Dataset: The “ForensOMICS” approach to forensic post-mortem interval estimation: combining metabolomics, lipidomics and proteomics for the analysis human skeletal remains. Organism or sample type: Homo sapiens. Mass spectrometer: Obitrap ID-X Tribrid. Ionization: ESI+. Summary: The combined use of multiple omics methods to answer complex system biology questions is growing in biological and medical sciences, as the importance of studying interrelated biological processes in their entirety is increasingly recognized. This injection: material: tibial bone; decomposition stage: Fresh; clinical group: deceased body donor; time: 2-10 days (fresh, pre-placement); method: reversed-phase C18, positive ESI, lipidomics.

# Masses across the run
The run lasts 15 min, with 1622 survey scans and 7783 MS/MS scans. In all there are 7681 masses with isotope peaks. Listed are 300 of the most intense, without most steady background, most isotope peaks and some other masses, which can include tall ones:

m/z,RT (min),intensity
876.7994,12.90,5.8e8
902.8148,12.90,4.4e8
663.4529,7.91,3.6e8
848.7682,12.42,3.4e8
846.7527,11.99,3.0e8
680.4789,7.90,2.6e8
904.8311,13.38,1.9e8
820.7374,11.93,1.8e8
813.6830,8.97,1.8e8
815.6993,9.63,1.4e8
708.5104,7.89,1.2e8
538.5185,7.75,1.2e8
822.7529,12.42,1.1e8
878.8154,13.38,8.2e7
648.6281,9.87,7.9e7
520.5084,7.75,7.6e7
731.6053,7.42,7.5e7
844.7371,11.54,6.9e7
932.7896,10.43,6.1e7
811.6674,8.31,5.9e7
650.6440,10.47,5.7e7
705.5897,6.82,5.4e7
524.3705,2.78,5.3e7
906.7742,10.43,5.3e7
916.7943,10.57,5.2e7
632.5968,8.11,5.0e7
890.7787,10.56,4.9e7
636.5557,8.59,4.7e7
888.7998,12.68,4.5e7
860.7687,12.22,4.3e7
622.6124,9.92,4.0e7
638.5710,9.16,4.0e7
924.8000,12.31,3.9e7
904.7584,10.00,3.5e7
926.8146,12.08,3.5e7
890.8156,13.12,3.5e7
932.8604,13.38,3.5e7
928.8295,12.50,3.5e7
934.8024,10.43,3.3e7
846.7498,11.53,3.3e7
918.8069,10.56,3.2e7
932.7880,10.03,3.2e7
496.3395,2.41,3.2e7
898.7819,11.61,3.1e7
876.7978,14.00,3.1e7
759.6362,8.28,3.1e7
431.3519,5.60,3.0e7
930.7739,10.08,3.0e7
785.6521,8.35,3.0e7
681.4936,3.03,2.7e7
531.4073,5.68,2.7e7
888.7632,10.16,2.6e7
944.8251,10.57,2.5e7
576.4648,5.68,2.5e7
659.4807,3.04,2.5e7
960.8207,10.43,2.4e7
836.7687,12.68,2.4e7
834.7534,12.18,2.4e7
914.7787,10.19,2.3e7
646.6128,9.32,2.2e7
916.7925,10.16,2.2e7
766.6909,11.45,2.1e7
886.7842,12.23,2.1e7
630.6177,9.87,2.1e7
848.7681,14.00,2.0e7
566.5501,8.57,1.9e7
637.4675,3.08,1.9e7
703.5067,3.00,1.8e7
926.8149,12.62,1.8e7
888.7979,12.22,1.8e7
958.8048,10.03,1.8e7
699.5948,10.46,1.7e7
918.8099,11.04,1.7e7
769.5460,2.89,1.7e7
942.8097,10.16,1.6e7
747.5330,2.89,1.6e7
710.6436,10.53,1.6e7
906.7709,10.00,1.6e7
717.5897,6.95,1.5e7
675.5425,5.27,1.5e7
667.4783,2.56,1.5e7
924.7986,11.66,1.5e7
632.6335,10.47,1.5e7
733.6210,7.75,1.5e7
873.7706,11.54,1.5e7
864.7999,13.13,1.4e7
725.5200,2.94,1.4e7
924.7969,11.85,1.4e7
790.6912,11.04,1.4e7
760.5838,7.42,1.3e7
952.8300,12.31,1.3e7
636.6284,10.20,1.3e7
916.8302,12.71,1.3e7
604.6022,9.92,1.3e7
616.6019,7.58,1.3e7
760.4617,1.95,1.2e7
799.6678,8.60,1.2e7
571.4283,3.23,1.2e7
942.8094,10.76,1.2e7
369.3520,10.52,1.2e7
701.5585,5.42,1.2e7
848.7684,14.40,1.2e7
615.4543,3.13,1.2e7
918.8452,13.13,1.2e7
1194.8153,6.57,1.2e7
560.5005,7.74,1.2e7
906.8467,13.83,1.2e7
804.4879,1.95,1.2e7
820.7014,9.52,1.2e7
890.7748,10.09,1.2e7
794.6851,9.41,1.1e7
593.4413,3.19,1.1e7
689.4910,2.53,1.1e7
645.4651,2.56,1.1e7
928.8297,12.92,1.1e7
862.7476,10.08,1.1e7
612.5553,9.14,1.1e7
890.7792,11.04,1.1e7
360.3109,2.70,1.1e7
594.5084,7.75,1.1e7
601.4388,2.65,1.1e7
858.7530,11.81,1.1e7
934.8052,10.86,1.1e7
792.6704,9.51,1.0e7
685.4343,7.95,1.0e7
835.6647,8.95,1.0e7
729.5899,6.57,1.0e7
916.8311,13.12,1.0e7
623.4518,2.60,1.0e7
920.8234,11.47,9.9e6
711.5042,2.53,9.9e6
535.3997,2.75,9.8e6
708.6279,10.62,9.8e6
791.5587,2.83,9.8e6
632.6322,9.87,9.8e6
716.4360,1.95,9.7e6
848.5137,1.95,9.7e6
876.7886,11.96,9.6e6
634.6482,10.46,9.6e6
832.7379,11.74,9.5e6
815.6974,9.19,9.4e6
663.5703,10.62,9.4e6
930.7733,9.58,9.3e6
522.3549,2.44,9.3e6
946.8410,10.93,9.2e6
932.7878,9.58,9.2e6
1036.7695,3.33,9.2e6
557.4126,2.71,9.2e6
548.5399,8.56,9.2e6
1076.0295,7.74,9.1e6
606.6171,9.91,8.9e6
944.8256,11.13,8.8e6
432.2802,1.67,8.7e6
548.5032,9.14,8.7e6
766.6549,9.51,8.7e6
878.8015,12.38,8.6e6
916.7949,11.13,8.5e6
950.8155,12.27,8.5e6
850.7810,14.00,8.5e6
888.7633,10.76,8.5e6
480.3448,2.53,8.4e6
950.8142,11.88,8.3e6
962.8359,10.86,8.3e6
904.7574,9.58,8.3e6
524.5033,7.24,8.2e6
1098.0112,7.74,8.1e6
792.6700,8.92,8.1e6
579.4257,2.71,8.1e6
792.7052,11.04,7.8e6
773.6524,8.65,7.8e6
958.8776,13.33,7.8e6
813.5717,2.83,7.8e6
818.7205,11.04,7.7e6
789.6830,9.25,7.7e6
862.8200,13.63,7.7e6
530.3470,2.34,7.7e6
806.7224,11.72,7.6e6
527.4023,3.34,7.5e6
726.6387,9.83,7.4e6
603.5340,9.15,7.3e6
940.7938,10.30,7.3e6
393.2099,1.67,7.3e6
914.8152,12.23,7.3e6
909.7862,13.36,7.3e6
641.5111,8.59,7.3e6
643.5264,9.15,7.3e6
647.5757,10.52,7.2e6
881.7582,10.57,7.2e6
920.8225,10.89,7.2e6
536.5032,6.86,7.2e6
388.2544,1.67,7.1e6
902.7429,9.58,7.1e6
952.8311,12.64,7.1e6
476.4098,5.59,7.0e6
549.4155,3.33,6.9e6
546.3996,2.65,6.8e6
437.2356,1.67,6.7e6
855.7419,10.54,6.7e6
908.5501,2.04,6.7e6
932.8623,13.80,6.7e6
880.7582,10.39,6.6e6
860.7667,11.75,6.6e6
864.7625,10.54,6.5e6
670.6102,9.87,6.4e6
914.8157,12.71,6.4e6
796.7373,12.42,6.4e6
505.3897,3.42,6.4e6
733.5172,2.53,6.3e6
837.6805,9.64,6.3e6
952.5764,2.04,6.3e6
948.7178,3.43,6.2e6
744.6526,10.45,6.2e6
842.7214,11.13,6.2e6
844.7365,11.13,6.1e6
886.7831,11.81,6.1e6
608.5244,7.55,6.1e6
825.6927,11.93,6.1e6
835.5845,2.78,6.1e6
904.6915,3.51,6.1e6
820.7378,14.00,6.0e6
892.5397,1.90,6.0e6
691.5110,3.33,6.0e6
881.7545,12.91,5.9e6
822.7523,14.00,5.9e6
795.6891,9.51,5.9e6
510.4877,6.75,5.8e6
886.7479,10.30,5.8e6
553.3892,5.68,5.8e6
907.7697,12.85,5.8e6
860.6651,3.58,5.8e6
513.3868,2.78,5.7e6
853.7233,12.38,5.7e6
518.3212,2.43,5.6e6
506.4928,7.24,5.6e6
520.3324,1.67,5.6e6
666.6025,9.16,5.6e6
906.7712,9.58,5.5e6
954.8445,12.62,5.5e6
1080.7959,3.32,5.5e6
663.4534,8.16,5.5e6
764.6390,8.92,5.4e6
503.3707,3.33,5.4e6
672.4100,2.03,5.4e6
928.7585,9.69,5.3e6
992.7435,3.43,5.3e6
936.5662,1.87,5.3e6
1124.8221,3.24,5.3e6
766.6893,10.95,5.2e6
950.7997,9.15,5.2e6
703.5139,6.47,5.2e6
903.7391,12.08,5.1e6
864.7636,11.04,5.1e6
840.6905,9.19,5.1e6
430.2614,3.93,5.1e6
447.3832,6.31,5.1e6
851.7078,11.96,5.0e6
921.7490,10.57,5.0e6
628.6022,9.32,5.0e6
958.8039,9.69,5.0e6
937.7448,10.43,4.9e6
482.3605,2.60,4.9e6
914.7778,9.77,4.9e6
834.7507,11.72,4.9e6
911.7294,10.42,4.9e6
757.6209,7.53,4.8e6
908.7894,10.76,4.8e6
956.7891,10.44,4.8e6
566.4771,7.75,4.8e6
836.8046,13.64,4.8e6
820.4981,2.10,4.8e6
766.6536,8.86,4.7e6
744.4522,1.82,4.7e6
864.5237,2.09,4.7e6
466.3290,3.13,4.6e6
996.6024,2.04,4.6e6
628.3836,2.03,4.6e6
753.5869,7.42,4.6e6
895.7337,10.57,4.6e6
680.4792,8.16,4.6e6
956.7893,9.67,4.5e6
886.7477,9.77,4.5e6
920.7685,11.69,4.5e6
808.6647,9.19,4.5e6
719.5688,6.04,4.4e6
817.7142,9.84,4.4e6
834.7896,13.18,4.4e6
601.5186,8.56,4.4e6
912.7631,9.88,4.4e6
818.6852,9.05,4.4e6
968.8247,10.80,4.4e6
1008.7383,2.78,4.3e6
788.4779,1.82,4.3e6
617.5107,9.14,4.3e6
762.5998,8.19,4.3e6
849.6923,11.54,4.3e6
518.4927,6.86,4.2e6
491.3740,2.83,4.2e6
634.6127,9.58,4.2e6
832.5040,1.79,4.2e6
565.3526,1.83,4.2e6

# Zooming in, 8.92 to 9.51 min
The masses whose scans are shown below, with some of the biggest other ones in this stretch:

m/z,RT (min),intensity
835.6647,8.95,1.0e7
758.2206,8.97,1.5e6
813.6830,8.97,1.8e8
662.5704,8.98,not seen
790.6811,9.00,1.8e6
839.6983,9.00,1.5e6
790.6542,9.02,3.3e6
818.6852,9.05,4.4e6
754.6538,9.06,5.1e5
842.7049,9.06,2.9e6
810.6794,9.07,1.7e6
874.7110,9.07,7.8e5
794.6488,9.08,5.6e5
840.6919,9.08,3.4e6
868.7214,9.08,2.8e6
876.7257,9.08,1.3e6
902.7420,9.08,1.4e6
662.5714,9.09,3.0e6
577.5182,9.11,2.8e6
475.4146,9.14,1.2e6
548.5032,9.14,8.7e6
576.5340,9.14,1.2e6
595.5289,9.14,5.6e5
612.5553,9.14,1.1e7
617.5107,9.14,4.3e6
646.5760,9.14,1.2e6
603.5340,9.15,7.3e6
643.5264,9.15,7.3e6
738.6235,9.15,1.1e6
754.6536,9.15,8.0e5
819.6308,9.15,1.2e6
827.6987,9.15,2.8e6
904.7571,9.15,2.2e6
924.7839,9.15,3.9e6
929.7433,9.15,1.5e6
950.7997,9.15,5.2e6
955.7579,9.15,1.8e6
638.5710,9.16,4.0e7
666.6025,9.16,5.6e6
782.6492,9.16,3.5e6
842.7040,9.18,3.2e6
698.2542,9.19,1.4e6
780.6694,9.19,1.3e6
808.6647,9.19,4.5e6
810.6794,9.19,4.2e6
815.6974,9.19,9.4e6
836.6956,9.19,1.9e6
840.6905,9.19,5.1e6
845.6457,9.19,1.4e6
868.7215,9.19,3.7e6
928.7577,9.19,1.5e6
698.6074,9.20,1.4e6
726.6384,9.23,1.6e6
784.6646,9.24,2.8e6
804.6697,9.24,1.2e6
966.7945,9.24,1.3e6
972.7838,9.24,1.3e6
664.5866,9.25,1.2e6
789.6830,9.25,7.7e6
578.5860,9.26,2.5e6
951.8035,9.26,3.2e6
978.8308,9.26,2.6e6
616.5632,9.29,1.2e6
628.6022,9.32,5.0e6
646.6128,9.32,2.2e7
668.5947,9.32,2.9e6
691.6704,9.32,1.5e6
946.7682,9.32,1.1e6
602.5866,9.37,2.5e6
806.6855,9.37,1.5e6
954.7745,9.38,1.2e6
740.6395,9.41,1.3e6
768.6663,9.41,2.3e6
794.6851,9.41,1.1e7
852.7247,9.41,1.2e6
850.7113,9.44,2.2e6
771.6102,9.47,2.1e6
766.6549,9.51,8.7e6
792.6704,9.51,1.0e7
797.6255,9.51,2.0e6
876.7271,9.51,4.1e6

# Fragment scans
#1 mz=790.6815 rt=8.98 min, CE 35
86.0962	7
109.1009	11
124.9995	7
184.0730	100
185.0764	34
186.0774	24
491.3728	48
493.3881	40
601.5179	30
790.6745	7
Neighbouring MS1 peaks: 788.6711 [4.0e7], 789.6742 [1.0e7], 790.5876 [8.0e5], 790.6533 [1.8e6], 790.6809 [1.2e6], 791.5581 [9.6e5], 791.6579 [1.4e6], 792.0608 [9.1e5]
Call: Low-mass fragments fit 109.1009 C8H13+, 86.0962 C5H12N+. The spectrum may be mixed.

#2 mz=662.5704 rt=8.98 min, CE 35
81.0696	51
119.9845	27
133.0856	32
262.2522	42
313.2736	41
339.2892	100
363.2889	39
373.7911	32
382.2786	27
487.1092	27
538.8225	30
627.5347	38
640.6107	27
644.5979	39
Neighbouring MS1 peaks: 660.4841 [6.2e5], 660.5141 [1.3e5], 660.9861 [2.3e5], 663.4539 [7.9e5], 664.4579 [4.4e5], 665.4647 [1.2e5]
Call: Composition C41H76NO5+; not identified further. Likely class: Glycerolipids.
Peak assignments:
627.5347 C41H71O4+ (loss of H2O + NH3)
363.2889 C23H39O3+
339.2892 C21H39O3+
313.2736 C19H37O3+
262.2522 C18H32N+
81.0696 C6H9+

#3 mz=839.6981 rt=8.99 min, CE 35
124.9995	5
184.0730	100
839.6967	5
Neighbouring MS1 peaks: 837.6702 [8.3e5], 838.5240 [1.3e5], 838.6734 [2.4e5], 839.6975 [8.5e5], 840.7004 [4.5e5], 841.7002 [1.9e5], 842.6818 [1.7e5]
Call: Probably SM 44:3;O2, C49H95N2O6P, as [M+H]+.
Peak assignments:
839.6967 precursor
184.0730 C5H15NO4P+
124.9995 C2H6O4P+

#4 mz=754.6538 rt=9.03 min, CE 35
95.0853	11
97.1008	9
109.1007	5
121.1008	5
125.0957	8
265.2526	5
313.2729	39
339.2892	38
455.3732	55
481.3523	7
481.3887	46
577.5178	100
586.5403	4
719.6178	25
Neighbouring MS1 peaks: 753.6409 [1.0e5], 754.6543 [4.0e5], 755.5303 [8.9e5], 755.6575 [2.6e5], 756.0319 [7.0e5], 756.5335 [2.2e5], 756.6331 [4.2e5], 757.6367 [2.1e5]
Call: Composition C45H88NO7+; not identified further. Likely class: Glycerolipids.
Peak assignments:
719.6178 C45H83O6+ (loss of H2O + NH3)
586.5403 C35H72NO5+
577.5178 C37H69O4+
481.3887 C29H53O5+
455.3732 C27H51O5+
339.2892 C21H39O3+
313.2729 C19H37O3+
265.2526 C18H33O+
125.0957 C8H13O+
121.1008 C9H13+
109.1007 C8H13+
97.1008 C7H13+
95.0853 C7H11+

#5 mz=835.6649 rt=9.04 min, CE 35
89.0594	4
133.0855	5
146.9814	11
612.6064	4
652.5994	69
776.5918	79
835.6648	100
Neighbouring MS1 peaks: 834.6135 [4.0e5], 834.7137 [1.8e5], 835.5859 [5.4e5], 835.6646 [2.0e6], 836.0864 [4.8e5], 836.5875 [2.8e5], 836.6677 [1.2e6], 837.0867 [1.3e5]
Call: Lipid SM 42:2;O2 (C47H93N2O6P, [M+Na]+); chains and positions are not fixed.
Peak assignments:
835.6648 precursor
776.5918 C44H84NNaO6P+ (loss of C3H9N)
612.6064 C42H78NO+
146.9814 C2H5NaO4P+

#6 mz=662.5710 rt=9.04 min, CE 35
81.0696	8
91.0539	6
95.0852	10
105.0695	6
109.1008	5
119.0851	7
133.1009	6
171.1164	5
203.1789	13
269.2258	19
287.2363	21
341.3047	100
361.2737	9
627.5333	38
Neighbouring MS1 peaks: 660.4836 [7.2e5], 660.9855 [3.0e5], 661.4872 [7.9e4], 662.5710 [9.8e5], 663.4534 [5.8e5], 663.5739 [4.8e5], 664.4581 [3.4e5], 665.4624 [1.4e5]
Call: The fragments point to diacylglycerol: DG 18:0_20:4, C41H72O5, [M+NH4]+.
Peak assignments:
627.5333 C41H71O4+ (loss of H2O + NH3)
361.2737 C23H37O3+
341.3047 C21H41O3+
287.2363 C20H31O+
269.2258 C20H29+
203.1789 C15H23+
171.1164 C13H15+
119.0851 C9H11+
109.1008 C8H13+
105.0695 C8H9+
95.0852 C7H11+
91.0539 C7H7+
81.0696 C6H9+

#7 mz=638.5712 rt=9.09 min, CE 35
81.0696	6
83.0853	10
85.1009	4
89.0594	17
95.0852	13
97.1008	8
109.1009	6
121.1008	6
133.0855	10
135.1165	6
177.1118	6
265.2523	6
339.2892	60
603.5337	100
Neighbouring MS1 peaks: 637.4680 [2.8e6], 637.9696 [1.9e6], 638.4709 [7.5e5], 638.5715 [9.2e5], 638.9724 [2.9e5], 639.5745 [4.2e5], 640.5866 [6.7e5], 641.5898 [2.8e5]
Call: Best ion formula, uncertain: C39H76NO5+.
Peak assignments:
603.5337 C39H71O4+ (loss of H2O + NH3)
339.2892 C21H39O3+
265.2523 C18H33O+
135.1165 C10H15+
121.1008 C9H13+
109.1009 C8H13+
97.1008 C7H13+
95.0852 C7H11+
85.1009 C6H13+
83.0853 C6H11+
81.0696 C6H9+

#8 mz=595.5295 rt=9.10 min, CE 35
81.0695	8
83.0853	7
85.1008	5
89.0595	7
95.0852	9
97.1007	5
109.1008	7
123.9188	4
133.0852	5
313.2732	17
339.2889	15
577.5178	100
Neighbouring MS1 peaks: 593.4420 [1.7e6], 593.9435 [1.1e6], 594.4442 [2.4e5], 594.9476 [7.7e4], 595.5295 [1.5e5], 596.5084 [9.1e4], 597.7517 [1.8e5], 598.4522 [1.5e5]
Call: Ion C37H71O5+, likely [M+H]+ of C37H70O5; structure open. Likely class: Glycerolipids.
Peak assignments:
577.5178 C37H69O4+ (loss of H2O)
339.2889 C21H39O3+
313.2732 C19H37O3+
109.1008 C8H13+
97.1007 C7H13+
95.0852 C7H11+
85.1008 C6H13+
83.0853 C6H11+
81.0695 C6H9+

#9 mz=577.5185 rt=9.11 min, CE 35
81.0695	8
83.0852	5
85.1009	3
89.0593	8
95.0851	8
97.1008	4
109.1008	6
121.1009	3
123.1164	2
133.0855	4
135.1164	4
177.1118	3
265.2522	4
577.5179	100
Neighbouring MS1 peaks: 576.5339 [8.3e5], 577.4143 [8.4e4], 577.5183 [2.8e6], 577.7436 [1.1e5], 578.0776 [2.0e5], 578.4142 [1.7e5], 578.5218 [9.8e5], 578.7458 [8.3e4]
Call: Composition C37H69O4+; not identified further. Likely class: Glycerolipids.
Peak assignments:
577.5179 precursor
265.2522 C18H33O+
135.1164 C10H15+
123.1164 C9H15+
121.1009 C9H13+
109.1008 C8H13+
97.1008 C7H13+
95.0851 C7H11+
85.1009 C6H13+
83.0852 C6H11+
81.0695 C6H9+

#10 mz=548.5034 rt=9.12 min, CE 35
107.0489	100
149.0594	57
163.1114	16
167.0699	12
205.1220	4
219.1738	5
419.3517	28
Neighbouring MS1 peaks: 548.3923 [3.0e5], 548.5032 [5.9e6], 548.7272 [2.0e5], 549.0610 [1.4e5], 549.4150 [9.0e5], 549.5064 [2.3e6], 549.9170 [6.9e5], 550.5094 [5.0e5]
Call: Composition C35H66NO3+; not identified further. Likely class: Fatty Acyls.
Peak assignments:
419.3517 C27H47O3+
219.1738 C15H23O+
205.1220 C13H17O2+
167.0699 C9H11O3+
163.1114 C11H15O+
149.0594 C9H9O2+
107.0489 C7H7O+

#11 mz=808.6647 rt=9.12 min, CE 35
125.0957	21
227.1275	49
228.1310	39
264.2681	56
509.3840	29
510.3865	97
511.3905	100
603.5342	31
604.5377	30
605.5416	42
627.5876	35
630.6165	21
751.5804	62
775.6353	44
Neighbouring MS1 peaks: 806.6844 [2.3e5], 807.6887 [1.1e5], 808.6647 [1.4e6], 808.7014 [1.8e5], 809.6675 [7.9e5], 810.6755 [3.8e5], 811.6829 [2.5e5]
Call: Lipid: HexCer 18:1;O2/24:2 (C48H89NO8, [M+H]+).
Peak assignments:
630.6165 C42H80NO2+
603.5342 C39H71O4+
509.3840 C30H53O6+
264.2681 C18H34N+
227.1275 C12H19O4+
125.0957 C8H13O+

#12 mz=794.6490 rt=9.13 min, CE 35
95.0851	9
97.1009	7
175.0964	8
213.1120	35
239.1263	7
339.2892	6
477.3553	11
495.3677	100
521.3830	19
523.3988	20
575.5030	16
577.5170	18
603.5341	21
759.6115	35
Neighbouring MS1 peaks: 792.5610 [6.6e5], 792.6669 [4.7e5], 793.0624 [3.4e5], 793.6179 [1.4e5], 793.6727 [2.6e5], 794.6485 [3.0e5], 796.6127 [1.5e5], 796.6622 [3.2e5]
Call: Ion C47H88NO8+, likely [M+NH4]+ of C47H84O8; structure open. Likely class: Glycerolipids.
Peak assignments:
759.6115 C47H83O7+ (loss of H2O + NH3)
603.5341 C39H71O4+
577.5170 C37H69O4+
575.5030 C37H67O4+
523.3988 C31H55O6+
521.3830 C31H53O6+
495.3677 C29H51O6+
477.3553 C29H49O5+
339.2892 C21H39O3+
239.1263 C13H19O4+
213.1120 C11H17O4+
175.0964 C8H15O4+
97.1009 C7H13+
95.0851 C7H11+

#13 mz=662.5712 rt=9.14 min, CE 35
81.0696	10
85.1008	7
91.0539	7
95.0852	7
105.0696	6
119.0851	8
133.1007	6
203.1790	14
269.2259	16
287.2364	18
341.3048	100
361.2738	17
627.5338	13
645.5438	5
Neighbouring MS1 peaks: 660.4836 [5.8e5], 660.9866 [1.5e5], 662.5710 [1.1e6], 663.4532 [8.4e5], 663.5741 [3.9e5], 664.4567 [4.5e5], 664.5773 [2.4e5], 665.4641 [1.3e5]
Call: diacylglycerol; DG 18:0_20:4; C41H72O5; [M+NH4]+.
Peak assignments:
645.5438 C41H73O5+ (loss of NH3)
627.5338 C41H71O4+ (loss of H2O + NH3)
361.2738 C23H37O3+
341.3048 C21H41O3+
287.2364 C20H31O+
269.2259 C20H29+
203.1790 C15H23+
119.0851 C9H11+
105.0696 C8H9+
95.0852 C7H11+
91.0539 C7H7+
85.1008 C6H13+
81.0696 C6H9+

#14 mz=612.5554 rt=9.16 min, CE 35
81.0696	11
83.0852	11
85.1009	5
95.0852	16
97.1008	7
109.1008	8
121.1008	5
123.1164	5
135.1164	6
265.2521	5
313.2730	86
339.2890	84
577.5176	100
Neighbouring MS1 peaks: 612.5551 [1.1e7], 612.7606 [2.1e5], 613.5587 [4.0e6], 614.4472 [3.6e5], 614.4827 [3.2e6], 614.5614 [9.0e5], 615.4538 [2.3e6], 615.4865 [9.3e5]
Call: Comes out with scan 8, and together they fit one molecule, C37H70O5, as [M+H]+ there and [M+NH4]+ here. [M+NH4]+ of DG 16:0_18:1, C37H70O5 (rule-based lipid annotation).
Peak assignments:
577.5176 C37H69O4+ (loss of H2O + NH3)
339.2890 C21H39O3+
313.2730 C19H37O3+
265.2521 C18H33O+
135.1164 C10H15+
123.1164 C9H15+
121.1008 C9H13+
109.1008 C8H13+
97.1008 C7H13+
95.0852 C7H11+
85.1009 C6H13+
83.0852 C6H11+
81.0696 C6H9+

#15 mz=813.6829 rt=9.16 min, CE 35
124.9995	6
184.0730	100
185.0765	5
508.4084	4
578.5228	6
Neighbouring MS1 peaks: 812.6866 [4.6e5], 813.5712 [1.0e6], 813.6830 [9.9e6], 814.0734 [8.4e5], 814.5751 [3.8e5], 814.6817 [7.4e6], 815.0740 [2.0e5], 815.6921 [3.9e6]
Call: Comes out with scan 5, and together they fit one molecule, C47H93N2O6P, as [M+Na]+ there and [M+H]+ here. Lipid: SM 42:2;O2 (C47H93N2O6P, [M+H]+).
Peak assignments:
184.0730 C5H15NO4P+
124.9995 C2H6O4P+

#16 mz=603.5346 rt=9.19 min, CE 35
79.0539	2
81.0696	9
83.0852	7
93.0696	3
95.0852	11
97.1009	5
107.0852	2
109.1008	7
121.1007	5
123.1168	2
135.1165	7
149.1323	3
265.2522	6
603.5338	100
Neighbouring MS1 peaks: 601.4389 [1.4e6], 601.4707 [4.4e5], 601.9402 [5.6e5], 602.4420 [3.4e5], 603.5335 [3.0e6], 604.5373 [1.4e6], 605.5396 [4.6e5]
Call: Elutes with scan 7, and the two masses fit one molecule, C39H72O5, as [M+NH4]+ there and [M+H-H2O]+ here. The ion is then C39H71O4+.
Peak assignments:
603.5338 precursor
265.2522 C18H33O+
149.1323 C11H17+
135.1165 C10H15+
123.1168 C9H15+
121.1007 C9H13+
109.1008 C8H13+
107.0852 C8H11+
97.1009 C7H13+
95.0852 C7H11+
93.0696 C7H9+
83.0852 C6H11+
81.0696 C6H9+
79.0539 C6H7+

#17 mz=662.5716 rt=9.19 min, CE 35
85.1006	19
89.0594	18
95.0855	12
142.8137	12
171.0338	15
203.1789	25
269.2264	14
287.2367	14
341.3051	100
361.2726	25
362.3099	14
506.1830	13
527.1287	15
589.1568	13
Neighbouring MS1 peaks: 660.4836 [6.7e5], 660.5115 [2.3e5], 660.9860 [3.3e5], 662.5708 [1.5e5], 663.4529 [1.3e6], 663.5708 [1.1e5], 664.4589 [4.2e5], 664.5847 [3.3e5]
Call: Ion C41H76NO5+, likely [M+NH4]+ of C41H72O5; structure open. Likely class: Glycerolipids.
Peak assignments:
361.2726 C23H37O3+
341.3051 C21H41O3+
287.2367 C20H31O+
269.2264 C20H29+
203.1789 C15H23+
95.0855 C7H11+
85.1006 C6H13+

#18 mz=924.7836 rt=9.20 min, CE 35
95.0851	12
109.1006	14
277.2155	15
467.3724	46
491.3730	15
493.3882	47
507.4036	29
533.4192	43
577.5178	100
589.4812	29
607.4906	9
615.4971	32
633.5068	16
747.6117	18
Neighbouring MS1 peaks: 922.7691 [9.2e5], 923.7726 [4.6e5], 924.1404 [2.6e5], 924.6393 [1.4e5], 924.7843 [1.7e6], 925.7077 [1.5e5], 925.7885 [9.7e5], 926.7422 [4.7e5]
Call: Best ion formula, uncertain: C55H106NO9+.
Peak assignments:
607.4906 C37H67O6+
577.5178 C37H69O4+
507.4036 C31H55O5+
493.3882 C30H53O5+
491.3730 C30H51O5+
467.3724 C28H51O5+
277.2155 C18H29O2+
109.1006 C8H13+
95.0851 C7H11+

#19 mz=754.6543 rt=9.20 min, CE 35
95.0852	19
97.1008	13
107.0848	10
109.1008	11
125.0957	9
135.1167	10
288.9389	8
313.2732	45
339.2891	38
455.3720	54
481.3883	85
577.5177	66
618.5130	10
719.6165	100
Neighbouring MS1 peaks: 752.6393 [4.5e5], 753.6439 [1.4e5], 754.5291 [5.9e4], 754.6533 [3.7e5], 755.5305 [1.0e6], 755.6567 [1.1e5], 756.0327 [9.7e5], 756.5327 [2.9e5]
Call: Best ion formula, uncertain: C45H88NO7+.
Peak assignments:
719.6165 C45H83O6+ (loss of H2O + NH3)
577.5177 C37H69O4+
481.3883 C29H53O5+
455.3720 C27H51O5+
339.2891 C21H39O3+
313.2732 C19H37O3+
135.1167 C10H15+
125.0957 C8H13O+
109.1008 C8H13+
107.0848 C8H11+
97.1008 C7H13+
95.0852 C7H11+

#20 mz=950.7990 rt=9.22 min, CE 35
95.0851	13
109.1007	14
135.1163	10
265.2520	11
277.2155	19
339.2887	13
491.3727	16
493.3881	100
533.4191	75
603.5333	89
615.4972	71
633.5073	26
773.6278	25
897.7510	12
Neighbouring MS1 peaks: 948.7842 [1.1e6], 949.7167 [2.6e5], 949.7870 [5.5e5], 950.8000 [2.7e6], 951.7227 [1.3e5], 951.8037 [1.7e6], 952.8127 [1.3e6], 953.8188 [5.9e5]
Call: Best ion formula, uncertain: C57H108NO9+.
Peak assignments:
897.7510 C57H101O7+ (loss of 2 H2O + NH3)
633.5073 C39H69O6+
603.5333 C39H71O4+
533.4191 C33H57O5+
493.3881 C30H53O5+
491.3727 C30H51O5+
339.2887 C21H39O3+
277.2155 C18H29O2+
265.2520 C18H33O+
135.1163 C10H15+
109.1007 C8H13+
95.0851 C7H11+

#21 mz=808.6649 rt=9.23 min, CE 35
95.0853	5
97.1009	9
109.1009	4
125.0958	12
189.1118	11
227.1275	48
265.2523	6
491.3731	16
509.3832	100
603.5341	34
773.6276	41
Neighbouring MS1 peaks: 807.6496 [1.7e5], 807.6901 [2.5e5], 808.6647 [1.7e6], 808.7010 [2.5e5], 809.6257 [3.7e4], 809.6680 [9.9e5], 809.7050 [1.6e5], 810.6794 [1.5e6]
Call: Best ion formula, uncertain: C48H90NO8+.
Peak assignments:
773.6276 C48H85O7+ (loss of H2O + NH3)
603.5341 C39H71O4+
509.3832 C30H53O6+
491.3731 C30H51O5+
265.2523 C18H33O+
227.1275 C12H19O4+
189.1118 C9H17O4+
125.0958 C8H13O+
109.1009 C8H13+
97.1009 C7H13+
95.0853 C7H11+

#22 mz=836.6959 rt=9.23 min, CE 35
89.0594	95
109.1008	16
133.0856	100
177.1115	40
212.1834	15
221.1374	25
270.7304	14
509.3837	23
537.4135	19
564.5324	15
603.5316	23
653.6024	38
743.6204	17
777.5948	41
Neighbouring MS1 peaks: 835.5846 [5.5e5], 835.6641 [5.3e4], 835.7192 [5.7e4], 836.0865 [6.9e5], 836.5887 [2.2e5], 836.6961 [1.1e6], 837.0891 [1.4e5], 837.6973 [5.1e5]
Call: Best ion formula, uncertain: C50H94NO8+.
Peak assignments:
603.5316 C39H71O4+
564.5324 C36H70NO3+
537.4135 C32H57O6+
509.3837 C30H53O6+
109.1008 C8H13+

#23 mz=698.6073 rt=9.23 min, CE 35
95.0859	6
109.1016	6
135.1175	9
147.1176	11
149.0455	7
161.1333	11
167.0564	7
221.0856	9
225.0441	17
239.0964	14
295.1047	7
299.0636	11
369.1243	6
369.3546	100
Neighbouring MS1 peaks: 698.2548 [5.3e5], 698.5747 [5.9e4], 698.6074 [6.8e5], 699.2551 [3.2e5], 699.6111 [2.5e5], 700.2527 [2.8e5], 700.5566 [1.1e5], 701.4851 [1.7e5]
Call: Best ion formula, uncertain: C45H80NO4+. A better scan would help confirm this. The spectrum may be mixed.

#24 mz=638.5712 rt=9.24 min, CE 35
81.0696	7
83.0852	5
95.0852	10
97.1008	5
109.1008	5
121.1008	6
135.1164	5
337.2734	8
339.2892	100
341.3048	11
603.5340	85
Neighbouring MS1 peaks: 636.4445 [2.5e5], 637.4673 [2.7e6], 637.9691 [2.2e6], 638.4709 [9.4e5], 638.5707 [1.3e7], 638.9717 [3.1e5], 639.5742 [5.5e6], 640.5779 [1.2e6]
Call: DG 18:1_18:1, C39H72O5, [M+NH4]+; diacylglycerol by its class-specific fragments.
Peak assignments:
603.5340 C39H71O4+ (loss of H2O + NH3)
341.3048 C21H41O3+
339.2892 C21H39O3+
337.2734 C21H37O3+
135.1164 C10H15+
121.1008 C9H13+
109.1008 C8H13+
97.1008 C7H13+
95.0852 C7H11+
83.0852 C6H11+
81.0696 C6H9+

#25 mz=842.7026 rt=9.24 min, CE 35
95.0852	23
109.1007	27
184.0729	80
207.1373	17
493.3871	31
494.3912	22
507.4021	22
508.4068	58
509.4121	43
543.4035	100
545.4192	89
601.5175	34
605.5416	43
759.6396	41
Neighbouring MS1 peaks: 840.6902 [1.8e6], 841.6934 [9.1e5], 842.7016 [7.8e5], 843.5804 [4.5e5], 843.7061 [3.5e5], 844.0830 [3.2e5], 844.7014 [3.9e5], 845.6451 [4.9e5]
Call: Formula only (level 4): ion C49H97NO7P+; adduct uncertain.
Peak assignments:
759.6396 C48H88O4P+
509.4121 C31H58O3P+
207.1373 C13H19O2+
184.0729 C5H15NO4P+
109.1007 C8H13+
95.0852 C7H11+

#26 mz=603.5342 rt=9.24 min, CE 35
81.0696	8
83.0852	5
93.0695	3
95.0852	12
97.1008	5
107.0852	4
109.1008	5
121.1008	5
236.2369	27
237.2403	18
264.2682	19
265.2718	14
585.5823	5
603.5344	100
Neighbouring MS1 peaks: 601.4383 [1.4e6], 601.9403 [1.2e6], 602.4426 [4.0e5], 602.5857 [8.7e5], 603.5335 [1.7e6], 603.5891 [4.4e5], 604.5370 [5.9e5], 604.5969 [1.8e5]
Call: Comes out with scan 24, and the two masses fit one molecule, C39H72O5, as [M+NH4]+ there and [M+H-H2O]+ here. The ion is then C39H71O4+.

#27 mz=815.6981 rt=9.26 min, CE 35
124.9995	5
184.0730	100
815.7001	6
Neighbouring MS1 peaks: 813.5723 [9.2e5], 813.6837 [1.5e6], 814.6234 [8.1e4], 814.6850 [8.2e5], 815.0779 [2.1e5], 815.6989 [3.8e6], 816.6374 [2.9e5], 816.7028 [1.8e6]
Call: Ion C47H96N2O6P+, likely [M+H]+ of C47H95N2O6P; structure open. Likely class: Sphingolipids.
Peak assignments:
815.7001 precursor
184.0730 C5H15NO4P+
124.9995 C2H6O4P+

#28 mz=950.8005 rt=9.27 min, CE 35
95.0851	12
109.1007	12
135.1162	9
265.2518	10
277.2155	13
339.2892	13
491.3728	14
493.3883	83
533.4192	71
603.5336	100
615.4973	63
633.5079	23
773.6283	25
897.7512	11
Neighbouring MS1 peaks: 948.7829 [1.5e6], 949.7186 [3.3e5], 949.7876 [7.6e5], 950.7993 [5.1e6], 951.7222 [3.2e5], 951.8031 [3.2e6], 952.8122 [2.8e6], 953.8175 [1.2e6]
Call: Best ion formula, uncertain: C57H108NO9+.
Peak assignments:
897.7512 C57H101O7+ (loss of 2 H2O + NH3)
633.5079 C39H69O6+
603.5336 C39H71O4+
533.4192 C33H57O5+
493.3883 C30H53O5+
491.3728 C30H51O5+
339.2892 C21H39O3+
277.2155 C18H29O2+
265.2518 C18H33O+
135.1162 C10H15+
109.1007 C8H13+
95.0851 C7H11+

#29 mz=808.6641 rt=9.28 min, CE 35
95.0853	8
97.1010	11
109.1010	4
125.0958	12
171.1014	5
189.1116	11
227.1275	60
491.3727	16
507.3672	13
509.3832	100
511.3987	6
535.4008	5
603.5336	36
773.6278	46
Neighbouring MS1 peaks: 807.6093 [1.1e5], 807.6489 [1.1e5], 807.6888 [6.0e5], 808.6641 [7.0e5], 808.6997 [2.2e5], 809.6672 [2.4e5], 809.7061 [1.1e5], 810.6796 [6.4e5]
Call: Best ion formula, uncertain: C48H90NO8+.
Peak assignments:
773.6278 C48H85O7+ (loss of H2O + NH3)
603.5336 C39H71O4+
511.3987 C30H55O6+
509.3832 C30H53O6+
507.3672 C30H51O6+
491.3727 C30H51O5+
227.1275 C12H19O4+
189.1116 C9H17O4+
171.1014 C9H15O3+
125.0958 C8H13O+
109.1010 C8H13+
97.1010 C7H13+
95.0853 C7H11+

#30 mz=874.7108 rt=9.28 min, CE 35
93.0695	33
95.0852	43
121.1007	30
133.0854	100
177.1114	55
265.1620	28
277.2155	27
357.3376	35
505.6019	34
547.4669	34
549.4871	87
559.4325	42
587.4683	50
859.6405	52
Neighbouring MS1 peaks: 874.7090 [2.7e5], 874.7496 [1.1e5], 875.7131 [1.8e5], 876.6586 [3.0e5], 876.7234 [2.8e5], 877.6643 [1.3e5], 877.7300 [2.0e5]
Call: Low-mass fragments fit 121.1007 C9H13+, 95.0852 C7H11+, 93.0695 C7H9+.

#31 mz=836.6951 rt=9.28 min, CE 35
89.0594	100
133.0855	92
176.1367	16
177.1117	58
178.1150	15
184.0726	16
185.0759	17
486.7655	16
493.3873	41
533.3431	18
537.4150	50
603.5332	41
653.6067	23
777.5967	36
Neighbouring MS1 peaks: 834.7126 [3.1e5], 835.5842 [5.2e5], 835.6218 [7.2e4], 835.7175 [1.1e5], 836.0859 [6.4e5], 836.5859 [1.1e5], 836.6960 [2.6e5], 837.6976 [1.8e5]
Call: Best ion formula, uncertain: C50H94NO8+. The spectrum may be mixed.
Peak assignments:
653.6067 C41H81O5+
603.5332 C39H71O4+
537.4150 C32H57O6+
493.3873 C30H53O5+

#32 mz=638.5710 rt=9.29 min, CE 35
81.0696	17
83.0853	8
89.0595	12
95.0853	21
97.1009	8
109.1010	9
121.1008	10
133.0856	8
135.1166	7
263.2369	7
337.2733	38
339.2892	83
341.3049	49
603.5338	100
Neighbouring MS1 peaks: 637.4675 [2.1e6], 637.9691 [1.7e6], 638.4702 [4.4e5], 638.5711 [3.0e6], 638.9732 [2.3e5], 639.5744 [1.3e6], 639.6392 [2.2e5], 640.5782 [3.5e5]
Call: Fragments are those of a diacylglycerol. Mass fits DG 36:2, C39H72O5, as [M+NH4]+.
Peak assignments:
603.5338 C39H71O4+ (loss of H2O + NH3)
341.3049 C21H41O3+
339.2892 C21H39O3+
337.2733 C21H37O3+
263.2369 C18H31O+
135.1166 C10H15+
121.1008 C9H13+
109.1010 C8H13+
97.1009 C7H13+
95.0853 C7H11+
83.0853 C6H11+
81.0696 C6H9+

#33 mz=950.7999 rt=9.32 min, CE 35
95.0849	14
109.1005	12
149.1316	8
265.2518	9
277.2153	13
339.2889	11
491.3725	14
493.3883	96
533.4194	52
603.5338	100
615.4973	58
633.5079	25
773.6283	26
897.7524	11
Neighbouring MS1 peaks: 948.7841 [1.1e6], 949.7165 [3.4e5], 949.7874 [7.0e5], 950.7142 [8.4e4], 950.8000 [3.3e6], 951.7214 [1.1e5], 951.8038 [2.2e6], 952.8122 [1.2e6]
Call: Best ion formula, uncertain: C57H108NO9+.
Peak assignments:
897.7524 C57H101O7+ (loss of 2 H2O + NH3)
633.5079 C39H69O6+
603.5338 C39H71O4+
533.4194 C33H57O5+
493.3883 C30H53O5+
491.3725 C30H51O5+
339.2889 C21H39O3+
277.2153 C18H29O2+
265.2518 C18H33O+
149.1316 C11H17+
109.1005 C8H13+
95.0849 C7H11+

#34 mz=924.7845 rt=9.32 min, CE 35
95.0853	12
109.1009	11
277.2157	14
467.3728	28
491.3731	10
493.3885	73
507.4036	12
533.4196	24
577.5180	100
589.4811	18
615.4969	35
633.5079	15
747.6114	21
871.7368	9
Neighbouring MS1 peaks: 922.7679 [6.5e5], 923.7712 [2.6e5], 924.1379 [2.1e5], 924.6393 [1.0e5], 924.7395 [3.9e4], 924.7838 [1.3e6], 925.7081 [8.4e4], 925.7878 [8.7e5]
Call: Best ion formula, uncertain: C55H106NO9+.
Peak assignments:
871.7368 C55H99O7+ (loss of 2 H2O + NH3)
577.5180 C37H69O4+
507.4036 C31H55O5+
493.3885 C30H53O5+
491.3731 C30H51O5+
467.3728 C28H51O5+
277.2157 C18H29O2+
109.1009 C8H13+
95.0853 C7H11+

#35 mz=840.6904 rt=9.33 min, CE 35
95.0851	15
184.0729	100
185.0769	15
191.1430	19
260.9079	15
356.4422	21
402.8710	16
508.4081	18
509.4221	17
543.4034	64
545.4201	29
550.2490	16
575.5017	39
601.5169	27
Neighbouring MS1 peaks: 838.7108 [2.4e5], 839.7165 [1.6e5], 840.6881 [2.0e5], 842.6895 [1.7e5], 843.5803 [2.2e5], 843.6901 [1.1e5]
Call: Best ion formula, uncertain: C46H96N3NaO6P+. Another ion of the same compound would help confirm this.
Peak assignments:
191.1430 C13H19O+
95.0851 C7H11+

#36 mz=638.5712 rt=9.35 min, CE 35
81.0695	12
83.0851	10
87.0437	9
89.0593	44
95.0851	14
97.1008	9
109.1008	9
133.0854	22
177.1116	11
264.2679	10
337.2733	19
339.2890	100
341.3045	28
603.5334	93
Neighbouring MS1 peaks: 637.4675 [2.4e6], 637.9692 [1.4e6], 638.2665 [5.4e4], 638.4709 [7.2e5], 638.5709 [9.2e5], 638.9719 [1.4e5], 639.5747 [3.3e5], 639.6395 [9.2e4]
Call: Ion C39H76NO5+, likely [M+NH4]+ of C39H72O5; structure open. Likely class: Glycerolipids. The spectrum may be mixed.
Peak assignments:
603.5334 C39H71O4+ (loss of H2O + NH3)
341.3045 C21H41O3+
339.2890 C21H39O3+
337.2733 C21H37O3+
264.2679 C18H34N+
109.1008 C8H13+
97.1008 C7H13+
95.0851 C7H11+
87.0437 C4H7O2+
83.0851 C6H11+
81.0695 C6H9+

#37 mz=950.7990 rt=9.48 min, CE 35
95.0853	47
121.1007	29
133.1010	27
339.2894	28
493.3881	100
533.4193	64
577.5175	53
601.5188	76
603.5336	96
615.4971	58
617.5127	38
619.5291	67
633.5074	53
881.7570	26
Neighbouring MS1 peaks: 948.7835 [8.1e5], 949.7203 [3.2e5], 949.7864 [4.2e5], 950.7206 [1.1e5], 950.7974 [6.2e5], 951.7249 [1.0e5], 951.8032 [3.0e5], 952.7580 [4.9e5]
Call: Low-mass fragments fit 121.1007 C9H13+, 95.0853 C7H11+.

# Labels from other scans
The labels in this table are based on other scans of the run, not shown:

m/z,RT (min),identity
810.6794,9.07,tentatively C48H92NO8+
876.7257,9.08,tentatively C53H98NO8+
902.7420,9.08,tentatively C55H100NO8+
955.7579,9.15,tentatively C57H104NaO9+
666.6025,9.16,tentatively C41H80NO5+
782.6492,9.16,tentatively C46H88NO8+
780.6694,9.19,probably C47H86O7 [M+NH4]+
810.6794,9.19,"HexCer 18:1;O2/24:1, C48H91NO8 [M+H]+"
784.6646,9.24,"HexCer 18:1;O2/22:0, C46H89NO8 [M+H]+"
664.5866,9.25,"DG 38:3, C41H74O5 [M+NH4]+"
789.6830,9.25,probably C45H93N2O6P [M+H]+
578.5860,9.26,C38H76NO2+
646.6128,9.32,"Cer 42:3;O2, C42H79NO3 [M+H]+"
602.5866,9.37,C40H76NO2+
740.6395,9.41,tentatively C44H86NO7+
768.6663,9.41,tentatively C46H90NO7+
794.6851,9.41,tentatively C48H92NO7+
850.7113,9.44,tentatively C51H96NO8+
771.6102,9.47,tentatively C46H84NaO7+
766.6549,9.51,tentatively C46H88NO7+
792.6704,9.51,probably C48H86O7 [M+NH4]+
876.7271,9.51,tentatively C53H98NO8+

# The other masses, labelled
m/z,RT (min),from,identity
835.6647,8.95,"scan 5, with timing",probably [M+Na]+ of the molecule that gives 813.6830 (SM 42:2;O2)
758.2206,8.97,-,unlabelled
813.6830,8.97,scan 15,"SM 42:2;O2, C47H93N2O6P [M+H]+"
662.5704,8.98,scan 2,"C41H76NO5+ (not in the survey scan, so doubtful)"
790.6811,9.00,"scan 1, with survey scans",probably an isotope peak of 787.6677
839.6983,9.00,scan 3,"likely SM 44:3;O2, C49H95N2O6P [M+H]+"
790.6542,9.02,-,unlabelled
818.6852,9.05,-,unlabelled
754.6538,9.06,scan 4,C45H88NO7+
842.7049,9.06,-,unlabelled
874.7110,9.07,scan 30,unlabelled
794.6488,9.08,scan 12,probably C47H84O8 [M+NH4]+
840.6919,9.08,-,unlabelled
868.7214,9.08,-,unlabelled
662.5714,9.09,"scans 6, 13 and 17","DG 18:0_20:4, C41H72O5 [M+NH4]+"
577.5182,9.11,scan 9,C37H69O4+
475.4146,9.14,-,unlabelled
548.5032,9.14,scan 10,C35H66NO3+
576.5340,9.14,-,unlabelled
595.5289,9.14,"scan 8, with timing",probably [M+H]+ of the molecule that gives 612.5553 (DG 16:0_18:1)
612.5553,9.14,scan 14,"DG 16:0_18:1, C37H70O5 [M+NH4]+"
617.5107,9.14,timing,probably [M+Na]+ of the molecule that gives 612.5553 (DG 16:0_18:1)
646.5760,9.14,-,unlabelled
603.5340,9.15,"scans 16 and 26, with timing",probably [M+H-H2O]+ of the molecule that gives 638.5710 (DG 18:1_18:1)
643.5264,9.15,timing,probably [M+Na]+ of the molecule that gives 638.5710 (DG 18:1_18:1)
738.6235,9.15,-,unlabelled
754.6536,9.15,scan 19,tentatively C45H88NO7+
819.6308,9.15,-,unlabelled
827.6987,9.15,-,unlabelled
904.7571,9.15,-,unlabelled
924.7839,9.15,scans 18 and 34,tentatively C55H106NO9+
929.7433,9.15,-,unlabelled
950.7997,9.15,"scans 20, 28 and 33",tentatively C57H108NO9+
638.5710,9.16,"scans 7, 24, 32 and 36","DG 18:1_18:1, C39H72O5 [M+NH4]+"
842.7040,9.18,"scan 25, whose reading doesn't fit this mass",unlabelled
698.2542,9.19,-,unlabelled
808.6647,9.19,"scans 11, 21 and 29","HexCer 18:1;O2/24:2, C48H89NO8 [M+H]+"
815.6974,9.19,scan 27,probably C47H95N2O6P [M+H]+
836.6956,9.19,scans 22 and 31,tentatively C50H94NO8+
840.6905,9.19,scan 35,tentatively C46H96N3NaO6P+
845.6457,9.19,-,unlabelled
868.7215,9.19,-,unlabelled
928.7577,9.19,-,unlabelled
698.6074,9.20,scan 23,tentatively C45H80NO4+ (the spectrum may be mixed)
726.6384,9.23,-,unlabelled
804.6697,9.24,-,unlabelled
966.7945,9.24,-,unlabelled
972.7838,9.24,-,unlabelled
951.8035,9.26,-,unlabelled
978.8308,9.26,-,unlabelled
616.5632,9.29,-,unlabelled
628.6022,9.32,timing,probably [M+H-H2O]+ of the molecule that gives 646.6128 (Cer 42:3;O2)
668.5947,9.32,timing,probably [M+Na]+ of the molecule that gives 646.6128 (Cer 42:3;O2)
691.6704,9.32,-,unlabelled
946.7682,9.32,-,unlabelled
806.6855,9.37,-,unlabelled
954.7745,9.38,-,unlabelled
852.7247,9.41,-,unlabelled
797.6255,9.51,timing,probably [M+Na]+ of the molecule that gives 792.6704 (C48H86O7)

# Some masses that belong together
- At 8.97 min, 2 masses probably come from one molecule, SM 42:2;O2 (C47H93N2O6P): 813.6830 [M+H]+ and 835.6647 [M+Na]+.
- At 9.14 min, 3 masses probably come from one molecule, DG 16:0_18:1 (C37H70O5): 612.5553 [M+NH4]+, 595.5289 [M+H]+ and 617.5107 [M+Na]+.
- At 9.16 min, 3 masses probably come from one molecule, DG 18:1_18:1 (C39H72O5): 638.5710 [M+NH4]+, 643.5264 [M+Na]+ and 603.5340 [M+H-H2O]+.
- At 9.32 min, 3 masses probably come from one molecule, Cer 42:3;O2 (C42H79NO3): 646.6128 [M+H]+, 668.5947 [M+Na]+ and 628.6022 [M+H-H2O]+.
- At 9.51 min, 2 masses probably come from one molecule, C48H86O7: 792.6704 [M+NH4]+ and 797.6255 [M+Na]+.